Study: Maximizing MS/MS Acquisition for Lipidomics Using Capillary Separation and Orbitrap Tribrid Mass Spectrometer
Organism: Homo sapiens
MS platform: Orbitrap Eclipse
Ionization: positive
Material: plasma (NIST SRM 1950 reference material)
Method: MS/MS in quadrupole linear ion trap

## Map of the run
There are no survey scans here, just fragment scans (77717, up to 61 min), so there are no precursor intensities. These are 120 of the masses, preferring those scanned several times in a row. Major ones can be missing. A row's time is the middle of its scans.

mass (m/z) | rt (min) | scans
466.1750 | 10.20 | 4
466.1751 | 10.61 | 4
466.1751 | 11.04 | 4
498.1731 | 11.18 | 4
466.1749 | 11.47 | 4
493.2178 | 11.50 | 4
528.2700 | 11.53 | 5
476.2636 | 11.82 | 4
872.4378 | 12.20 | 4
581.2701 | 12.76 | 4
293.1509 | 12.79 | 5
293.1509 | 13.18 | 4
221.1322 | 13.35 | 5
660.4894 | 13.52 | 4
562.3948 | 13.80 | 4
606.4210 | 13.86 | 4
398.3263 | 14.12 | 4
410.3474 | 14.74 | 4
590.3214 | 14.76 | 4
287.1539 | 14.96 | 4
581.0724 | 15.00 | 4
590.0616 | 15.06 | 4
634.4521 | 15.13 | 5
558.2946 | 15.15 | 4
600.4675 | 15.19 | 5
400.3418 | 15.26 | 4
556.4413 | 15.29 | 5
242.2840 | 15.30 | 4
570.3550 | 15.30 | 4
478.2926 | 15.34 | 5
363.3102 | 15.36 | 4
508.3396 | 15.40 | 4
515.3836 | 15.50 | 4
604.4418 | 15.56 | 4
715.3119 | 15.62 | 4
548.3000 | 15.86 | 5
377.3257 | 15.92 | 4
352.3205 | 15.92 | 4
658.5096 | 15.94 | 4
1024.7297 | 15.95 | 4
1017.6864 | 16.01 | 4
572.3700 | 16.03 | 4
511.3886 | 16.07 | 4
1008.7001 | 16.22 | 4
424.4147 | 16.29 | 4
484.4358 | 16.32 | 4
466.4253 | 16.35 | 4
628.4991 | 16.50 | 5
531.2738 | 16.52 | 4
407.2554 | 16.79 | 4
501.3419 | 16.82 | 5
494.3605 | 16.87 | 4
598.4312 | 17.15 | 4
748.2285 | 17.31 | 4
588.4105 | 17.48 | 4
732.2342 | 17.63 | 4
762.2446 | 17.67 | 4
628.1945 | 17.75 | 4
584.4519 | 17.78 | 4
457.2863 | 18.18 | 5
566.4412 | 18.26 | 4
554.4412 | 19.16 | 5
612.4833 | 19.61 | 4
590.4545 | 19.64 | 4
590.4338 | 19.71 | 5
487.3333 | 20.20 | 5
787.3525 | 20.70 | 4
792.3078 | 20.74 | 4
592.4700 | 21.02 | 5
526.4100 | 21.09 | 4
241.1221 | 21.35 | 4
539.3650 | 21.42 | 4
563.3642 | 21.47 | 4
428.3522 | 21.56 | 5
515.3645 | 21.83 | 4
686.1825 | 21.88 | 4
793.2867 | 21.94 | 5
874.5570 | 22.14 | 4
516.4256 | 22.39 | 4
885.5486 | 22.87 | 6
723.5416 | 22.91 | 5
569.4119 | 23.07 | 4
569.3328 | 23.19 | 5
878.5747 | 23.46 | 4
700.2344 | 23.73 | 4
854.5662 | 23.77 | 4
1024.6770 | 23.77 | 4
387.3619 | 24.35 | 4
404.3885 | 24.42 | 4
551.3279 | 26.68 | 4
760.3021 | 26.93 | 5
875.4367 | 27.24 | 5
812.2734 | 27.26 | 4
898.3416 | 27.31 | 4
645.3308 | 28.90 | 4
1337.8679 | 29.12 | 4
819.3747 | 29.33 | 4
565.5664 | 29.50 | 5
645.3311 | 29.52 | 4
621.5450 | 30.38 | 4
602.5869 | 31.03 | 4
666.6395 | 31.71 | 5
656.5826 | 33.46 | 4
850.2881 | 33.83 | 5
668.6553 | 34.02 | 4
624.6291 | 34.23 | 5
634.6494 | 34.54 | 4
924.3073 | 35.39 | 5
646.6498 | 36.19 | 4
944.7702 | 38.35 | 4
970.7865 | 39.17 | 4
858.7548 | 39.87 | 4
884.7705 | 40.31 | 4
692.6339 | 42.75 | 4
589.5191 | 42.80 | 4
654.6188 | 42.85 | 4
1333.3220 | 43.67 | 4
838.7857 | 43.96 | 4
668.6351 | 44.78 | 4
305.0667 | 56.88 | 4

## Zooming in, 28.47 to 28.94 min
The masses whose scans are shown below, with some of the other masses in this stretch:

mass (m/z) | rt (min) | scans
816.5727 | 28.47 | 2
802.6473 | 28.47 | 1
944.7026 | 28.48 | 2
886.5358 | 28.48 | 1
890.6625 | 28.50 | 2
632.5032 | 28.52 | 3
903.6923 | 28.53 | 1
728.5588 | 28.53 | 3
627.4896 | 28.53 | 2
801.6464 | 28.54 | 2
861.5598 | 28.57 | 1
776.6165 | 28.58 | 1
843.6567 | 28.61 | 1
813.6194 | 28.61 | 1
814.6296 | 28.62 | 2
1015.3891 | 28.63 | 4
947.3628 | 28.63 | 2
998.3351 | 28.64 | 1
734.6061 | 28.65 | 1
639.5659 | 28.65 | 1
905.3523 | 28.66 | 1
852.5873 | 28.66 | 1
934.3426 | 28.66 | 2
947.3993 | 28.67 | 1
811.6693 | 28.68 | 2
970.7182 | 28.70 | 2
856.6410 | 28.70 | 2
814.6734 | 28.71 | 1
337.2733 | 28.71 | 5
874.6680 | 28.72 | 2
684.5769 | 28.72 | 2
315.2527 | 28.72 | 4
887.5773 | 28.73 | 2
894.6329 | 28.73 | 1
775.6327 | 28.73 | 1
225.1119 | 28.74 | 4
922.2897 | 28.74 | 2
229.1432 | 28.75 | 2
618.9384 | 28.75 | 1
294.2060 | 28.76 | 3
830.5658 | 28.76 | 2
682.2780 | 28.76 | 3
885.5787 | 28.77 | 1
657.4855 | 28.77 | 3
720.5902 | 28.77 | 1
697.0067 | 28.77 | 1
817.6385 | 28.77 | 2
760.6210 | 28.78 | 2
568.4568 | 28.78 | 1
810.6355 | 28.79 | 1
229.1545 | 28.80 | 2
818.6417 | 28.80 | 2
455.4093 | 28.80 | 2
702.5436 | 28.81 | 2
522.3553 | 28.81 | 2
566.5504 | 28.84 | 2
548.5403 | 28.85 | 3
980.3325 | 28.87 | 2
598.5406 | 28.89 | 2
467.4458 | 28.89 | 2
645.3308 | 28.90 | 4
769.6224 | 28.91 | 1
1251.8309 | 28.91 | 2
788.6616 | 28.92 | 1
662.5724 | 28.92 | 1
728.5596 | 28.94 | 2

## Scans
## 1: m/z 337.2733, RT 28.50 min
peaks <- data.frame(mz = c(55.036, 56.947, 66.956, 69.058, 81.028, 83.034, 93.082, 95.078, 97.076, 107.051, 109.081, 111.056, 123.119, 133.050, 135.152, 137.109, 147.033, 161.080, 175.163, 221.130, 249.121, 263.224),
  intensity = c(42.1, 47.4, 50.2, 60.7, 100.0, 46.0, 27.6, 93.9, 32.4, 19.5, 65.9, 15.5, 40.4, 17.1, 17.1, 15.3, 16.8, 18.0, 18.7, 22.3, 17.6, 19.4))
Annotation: Composition C21H37O3+; not identified further. A better scan would help confirm this. Some main peaks are unassigned, so the spectrum may be mixed.

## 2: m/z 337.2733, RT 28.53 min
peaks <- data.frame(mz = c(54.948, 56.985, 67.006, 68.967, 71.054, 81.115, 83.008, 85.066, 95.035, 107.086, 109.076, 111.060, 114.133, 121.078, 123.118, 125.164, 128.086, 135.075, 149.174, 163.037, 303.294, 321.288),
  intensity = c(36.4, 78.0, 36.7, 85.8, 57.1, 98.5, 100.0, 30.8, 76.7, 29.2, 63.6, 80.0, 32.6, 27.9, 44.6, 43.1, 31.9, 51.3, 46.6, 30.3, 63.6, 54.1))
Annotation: Ion formula probably C21H37O3+. A better scan would help confirm this. Some main peaks are unassigned, so the spectrum may be mixed.

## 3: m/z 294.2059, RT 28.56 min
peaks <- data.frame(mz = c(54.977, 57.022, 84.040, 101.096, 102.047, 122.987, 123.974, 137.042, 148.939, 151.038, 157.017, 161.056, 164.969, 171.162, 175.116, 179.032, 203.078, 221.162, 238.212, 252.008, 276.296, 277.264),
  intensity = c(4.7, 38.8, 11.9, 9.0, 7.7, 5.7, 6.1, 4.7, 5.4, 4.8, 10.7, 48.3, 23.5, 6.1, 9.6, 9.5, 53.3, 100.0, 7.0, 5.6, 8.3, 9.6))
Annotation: Ion formula probably C17H28NO3+. A better scan would help confirm this. Some main peaks are unassigned, so the spectrum may be mixed.

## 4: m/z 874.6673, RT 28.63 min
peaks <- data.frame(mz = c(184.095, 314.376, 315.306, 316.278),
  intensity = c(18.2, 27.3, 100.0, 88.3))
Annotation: Ion formula probably C52H93NO7P+. A better scan would help confirm this.

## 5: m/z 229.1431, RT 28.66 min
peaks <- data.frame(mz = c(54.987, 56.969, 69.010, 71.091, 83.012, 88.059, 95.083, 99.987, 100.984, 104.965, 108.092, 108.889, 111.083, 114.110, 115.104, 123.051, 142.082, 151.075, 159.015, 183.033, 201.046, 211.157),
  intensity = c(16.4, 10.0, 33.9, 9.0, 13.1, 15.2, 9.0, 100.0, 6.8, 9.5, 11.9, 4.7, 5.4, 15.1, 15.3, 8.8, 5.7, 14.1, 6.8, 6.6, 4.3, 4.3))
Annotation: Not annotated.

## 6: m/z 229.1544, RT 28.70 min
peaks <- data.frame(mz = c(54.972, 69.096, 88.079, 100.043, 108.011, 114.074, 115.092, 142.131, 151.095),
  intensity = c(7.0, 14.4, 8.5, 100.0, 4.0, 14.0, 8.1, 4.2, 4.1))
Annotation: Ion formula probably C11H21N2O3+. A better scan would help confirm this. Some main peaks are unassigned, so the spectrum may be mixed.

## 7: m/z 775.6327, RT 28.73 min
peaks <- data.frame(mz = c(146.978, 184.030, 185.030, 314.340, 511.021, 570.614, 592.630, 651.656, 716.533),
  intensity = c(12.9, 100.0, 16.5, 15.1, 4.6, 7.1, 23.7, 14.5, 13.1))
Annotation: Ion formula probably C43H88N2O7P+.
Fragment ions:
m/z 314.340 C20H44NO+

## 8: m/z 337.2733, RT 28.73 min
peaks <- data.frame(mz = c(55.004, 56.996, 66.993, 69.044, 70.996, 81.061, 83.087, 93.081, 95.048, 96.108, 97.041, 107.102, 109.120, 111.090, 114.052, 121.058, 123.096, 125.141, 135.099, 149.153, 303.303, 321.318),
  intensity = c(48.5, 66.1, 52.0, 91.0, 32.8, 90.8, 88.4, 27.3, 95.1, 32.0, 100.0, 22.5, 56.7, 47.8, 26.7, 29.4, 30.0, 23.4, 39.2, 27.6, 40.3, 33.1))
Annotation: Composition C21H37O3+; not identified further. A better scan would help confirm this. Some main peaks are unassigned, so the spectrum may be mixed.

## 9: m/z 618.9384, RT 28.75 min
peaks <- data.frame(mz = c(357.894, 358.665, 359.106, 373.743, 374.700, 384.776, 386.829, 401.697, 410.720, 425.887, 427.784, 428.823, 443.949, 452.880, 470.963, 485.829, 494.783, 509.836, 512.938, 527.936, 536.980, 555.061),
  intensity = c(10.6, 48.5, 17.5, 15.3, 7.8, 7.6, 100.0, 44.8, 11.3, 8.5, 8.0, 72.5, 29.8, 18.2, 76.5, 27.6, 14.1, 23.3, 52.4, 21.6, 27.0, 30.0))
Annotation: Reads as inorganic or metal-containing ion.

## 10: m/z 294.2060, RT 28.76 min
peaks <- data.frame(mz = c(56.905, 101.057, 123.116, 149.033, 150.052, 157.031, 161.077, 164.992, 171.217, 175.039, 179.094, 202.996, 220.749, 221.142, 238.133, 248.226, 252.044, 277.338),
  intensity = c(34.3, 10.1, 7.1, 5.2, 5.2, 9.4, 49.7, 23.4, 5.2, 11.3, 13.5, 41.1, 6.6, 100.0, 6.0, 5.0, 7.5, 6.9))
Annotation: Ion formula probably C17H28NO3+. A better scan would help confirm this. Some main peaks are unassigned, so the spectrum may be mixed.

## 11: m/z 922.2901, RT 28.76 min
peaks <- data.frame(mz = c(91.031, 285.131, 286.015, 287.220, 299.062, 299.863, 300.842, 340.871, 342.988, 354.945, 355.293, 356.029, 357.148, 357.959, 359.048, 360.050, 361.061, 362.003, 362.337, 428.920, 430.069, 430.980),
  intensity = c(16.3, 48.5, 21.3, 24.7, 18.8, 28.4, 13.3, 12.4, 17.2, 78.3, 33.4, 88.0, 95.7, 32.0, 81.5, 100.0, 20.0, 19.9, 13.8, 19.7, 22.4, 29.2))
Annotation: Reads as siloxane background ion. A better scan would help confirm this.

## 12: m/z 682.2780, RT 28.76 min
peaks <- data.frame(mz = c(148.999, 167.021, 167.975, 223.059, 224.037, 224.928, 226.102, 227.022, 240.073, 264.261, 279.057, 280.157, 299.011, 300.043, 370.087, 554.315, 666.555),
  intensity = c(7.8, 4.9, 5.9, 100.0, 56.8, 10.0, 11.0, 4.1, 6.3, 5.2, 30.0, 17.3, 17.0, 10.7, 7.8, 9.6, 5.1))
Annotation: Reads as siloxane background ion. A better scan would help confirm this.

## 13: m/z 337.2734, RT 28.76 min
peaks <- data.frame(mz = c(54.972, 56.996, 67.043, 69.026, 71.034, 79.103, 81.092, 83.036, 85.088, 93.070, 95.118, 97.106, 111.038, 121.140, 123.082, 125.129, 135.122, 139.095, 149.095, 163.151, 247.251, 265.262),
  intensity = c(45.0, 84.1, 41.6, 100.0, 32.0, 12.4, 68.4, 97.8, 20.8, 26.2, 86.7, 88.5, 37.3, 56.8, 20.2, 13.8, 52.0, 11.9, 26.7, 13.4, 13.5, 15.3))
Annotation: Ion formula probably C21H37O3+. A better scan would help confirm this. Some main peaks are unassigned, so the spectrum may be mixed.

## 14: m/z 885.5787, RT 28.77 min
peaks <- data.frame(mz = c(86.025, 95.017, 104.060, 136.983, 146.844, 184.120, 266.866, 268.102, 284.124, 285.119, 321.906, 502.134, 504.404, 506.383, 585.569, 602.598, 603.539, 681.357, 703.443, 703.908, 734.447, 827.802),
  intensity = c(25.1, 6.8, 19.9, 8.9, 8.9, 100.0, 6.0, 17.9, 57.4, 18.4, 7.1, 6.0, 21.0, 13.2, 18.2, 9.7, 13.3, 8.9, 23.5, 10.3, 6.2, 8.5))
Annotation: Ion formula probably C50H87KO8P+. Another ion of the same compound would help confirm this.

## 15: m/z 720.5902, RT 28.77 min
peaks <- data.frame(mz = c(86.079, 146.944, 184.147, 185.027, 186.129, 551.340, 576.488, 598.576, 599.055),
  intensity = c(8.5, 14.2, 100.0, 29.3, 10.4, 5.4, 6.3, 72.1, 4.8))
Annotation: Composition C40H83NO7P+; not identified further. A better scan would help confirm this.

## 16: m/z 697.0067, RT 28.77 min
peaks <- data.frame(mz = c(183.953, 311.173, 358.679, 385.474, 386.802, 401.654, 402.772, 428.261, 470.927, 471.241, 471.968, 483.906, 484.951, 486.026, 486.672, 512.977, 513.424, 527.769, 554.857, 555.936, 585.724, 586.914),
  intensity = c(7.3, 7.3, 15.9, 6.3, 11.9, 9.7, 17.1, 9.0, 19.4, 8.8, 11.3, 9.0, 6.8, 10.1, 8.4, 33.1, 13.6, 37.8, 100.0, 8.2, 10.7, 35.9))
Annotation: Reads as inorganic or metal-containing ion.

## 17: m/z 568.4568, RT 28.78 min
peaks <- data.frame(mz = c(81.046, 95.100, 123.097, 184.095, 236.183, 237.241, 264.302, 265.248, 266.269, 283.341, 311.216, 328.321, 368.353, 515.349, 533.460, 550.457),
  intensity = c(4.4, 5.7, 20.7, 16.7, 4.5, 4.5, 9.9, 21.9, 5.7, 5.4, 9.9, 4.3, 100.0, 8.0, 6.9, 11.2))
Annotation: Ion formula probably C33H62NO6+.

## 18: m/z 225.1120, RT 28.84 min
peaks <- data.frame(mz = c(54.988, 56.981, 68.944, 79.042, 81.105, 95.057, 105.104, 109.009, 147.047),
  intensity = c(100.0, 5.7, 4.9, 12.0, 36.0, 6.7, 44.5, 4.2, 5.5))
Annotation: Composition C12H17O4+; not identified further. A better scan would help confirm this. Some main peaks are unassigned, so the spectrum may be mixed.

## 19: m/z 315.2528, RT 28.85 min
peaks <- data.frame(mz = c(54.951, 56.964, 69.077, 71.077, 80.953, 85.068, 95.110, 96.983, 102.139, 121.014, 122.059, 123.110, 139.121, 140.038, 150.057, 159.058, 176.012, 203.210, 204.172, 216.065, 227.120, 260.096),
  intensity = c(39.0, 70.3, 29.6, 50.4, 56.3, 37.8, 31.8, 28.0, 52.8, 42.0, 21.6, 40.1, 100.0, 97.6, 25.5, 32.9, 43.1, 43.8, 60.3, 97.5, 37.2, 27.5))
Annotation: Ion formula probably C18H35O4+. A better scan would help confirm this. Some main peaks are unassigned, so the spectrum may be mixed.

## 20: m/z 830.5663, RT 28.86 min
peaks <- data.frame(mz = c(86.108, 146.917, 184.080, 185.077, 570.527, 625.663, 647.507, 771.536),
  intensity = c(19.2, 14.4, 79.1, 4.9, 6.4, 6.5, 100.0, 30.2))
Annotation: Ion formula probably C46H82NNaO8P+.

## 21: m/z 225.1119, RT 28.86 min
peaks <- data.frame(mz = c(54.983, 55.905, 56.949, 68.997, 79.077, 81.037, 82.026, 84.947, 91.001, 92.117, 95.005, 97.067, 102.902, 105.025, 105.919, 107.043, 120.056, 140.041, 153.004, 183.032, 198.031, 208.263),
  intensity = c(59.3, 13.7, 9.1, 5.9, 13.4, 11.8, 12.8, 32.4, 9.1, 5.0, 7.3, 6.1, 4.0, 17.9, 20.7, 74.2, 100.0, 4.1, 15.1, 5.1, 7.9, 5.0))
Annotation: Ion formula probably C12H17O4+. Some main peaks are unassigned, so the spectrum may be mixed.

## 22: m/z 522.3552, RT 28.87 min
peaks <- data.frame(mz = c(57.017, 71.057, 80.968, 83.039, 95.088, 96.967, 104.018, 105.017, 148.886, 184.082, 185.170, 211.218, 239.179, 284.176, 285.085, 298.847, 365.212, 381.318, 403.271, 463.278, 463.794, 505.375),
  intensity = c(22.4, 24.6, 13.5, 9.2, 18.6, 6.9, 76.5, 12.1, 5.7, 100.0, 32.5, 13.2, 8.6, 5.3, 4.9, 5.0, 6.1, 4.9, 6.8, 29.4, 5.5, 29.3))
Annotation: Ion formula probably C26H53NO7P+. Some main peaks are unassigned, so the spectrum may be mixed.

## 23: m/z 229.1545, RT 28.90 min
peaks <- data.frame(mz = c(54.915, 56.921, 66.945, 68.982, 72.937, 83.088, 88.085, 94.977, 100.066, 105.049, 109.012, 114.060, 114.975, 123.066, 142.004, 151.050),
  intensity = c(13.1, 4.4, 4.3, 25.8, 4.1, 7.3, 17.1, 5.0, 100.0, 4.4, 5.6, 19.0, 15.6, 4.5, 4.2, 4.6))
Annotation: Ion formula probably C11H21N2O3+. A better scan would help confirm this. Some main peaks are unassigned, so the spectrum may be mixed.

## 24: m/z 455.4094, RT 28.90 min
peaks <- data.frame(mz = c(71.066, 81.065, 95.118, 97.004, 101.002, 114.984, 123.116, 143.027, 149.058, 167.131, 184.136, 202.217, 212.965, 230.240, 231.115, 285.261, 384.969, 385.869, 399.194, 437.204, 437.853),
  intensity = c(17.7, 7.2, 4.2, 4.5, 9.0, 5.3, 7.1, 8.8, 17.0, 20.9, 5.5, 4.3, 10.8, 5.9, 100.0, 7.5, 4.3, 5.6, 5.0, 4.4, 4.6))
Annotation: Ion formula probably C28H55O4+.

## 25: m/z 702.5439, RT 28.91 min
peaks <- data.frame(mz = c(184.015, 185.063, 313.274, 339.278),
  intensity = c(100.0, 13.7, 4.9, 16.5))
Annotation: Ion formula probably C39H77NO7P+.
Fragment ions:
m/z 184.015 C7H7NO3P+

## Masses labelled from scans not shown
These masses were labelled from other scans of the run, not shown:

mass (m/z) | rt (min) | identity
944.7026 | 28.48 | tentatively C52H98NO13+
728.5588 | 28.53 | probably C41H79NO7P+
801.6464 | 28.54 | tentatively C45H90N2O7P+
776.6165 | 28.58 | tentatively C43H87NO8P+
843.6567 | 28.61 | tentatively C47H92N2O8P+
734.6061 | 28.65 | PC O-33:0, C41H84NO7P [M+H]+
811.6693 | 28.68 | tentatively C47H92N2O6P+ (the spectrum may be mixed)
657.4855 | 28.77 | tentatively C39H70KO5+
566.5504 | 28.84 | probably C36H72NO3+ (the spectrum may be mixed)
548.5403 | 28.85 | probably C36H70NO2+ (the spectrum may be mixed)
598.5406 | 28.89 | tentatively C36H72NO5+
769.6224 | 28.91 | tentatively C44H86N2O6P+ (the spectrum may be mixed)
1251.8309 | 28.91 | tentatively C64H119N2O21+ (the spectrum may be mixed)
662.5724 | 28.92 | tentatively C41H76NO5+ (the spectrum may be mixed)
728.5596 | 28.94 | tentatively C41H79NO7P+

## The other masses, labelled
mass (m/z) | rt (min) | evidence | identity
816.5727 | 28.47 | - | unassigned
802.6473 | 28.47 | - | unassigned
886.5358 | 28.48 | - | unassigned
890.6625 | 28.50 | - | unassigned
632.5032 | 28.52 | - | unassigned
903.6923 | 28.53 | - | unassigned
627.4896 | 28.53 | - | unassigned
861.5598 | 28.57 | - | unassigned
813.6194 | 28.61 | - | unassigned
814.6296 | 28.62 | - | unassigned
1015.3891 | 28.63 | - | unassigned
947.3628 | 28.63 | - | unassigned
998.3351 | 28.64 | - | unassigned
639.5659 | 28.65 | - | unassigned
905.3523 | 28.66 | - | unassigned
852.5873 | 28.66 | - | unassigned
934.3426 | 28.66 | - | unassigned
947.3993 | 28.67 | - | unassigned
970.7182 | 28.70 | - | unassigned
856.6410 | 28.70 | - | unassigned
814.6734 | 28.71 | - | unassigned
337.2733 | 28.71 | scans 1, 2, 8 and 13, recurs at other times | probably C21H37O3+ (the spectrum may be mixed) (perhaps background, or a peak's tail)
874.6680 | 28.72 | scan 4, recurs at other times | tentatively C52H93NO7P+ (perhaps background, or a peak's tail)
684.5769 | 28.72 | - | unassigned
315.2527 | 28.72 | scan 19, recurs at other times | tentatively C18H35O4+ (the spectrum may be mixed) (perhaps background, or a peak's tail)
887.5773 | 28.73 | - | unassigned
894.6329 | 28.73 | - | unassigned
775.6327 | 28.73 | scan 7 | tentatively C43H88N2O7P+
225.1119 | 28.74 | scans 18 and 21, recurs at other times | probably C12H17O4+ (the spectrum may be mixed) (perhaps background, or a peak's tail)
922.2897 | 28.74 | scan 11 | probably a siloxane background ion
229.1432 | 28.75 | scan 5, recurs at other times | unassigned (perhaps background, or a peak's tail)
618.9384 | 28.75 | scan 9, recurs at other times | probably an inorganic or metal-containing ion (perhaps background, or a peak's tail)
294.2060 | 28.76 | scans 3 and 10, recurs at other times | tentatively C17H28NO3+ (the spectrum may be mixed) (perhaps background, or a peak's tail)
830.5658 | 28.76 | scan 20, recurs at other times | tentatively C46H82NNaO8P+ (perhaps background, or a peak's tail)
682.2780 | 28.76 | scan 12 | probably a siloxane background ion
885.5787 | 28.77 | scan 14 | tentatively C50H87KO8P+
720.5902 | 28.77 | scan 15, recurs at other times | probably C40H83NO7P+ (perhaps background, or a peak's tail)
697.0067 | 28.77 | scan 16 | probably an inorganic or metal-containing ion
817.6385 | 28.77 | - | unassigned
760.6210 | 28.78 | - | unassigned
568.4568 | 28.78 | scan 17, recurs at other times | tentatively C33H62NO6+ (perhaps background, or a peak's tail)
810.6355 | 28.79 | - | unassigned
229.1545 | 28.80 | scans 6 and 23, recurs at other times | tentatively C11H21N2O3+ (the spectrum may be mixed) (perhaps background, or a peak's tail)
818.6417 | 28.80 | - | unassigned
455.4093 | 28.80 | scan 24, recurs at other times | tentatively C28H55O4+ (perhaps background, or a peak's tail)
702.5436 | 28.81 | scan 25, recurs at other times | tentatively C39H77NO7P+ (perhaps background, or a peak's tail)
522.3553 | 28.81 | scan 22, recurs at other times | tentatively C26H53NO7P+ (the spectrum may be mixed) (perhaps background, or a peak's tail)
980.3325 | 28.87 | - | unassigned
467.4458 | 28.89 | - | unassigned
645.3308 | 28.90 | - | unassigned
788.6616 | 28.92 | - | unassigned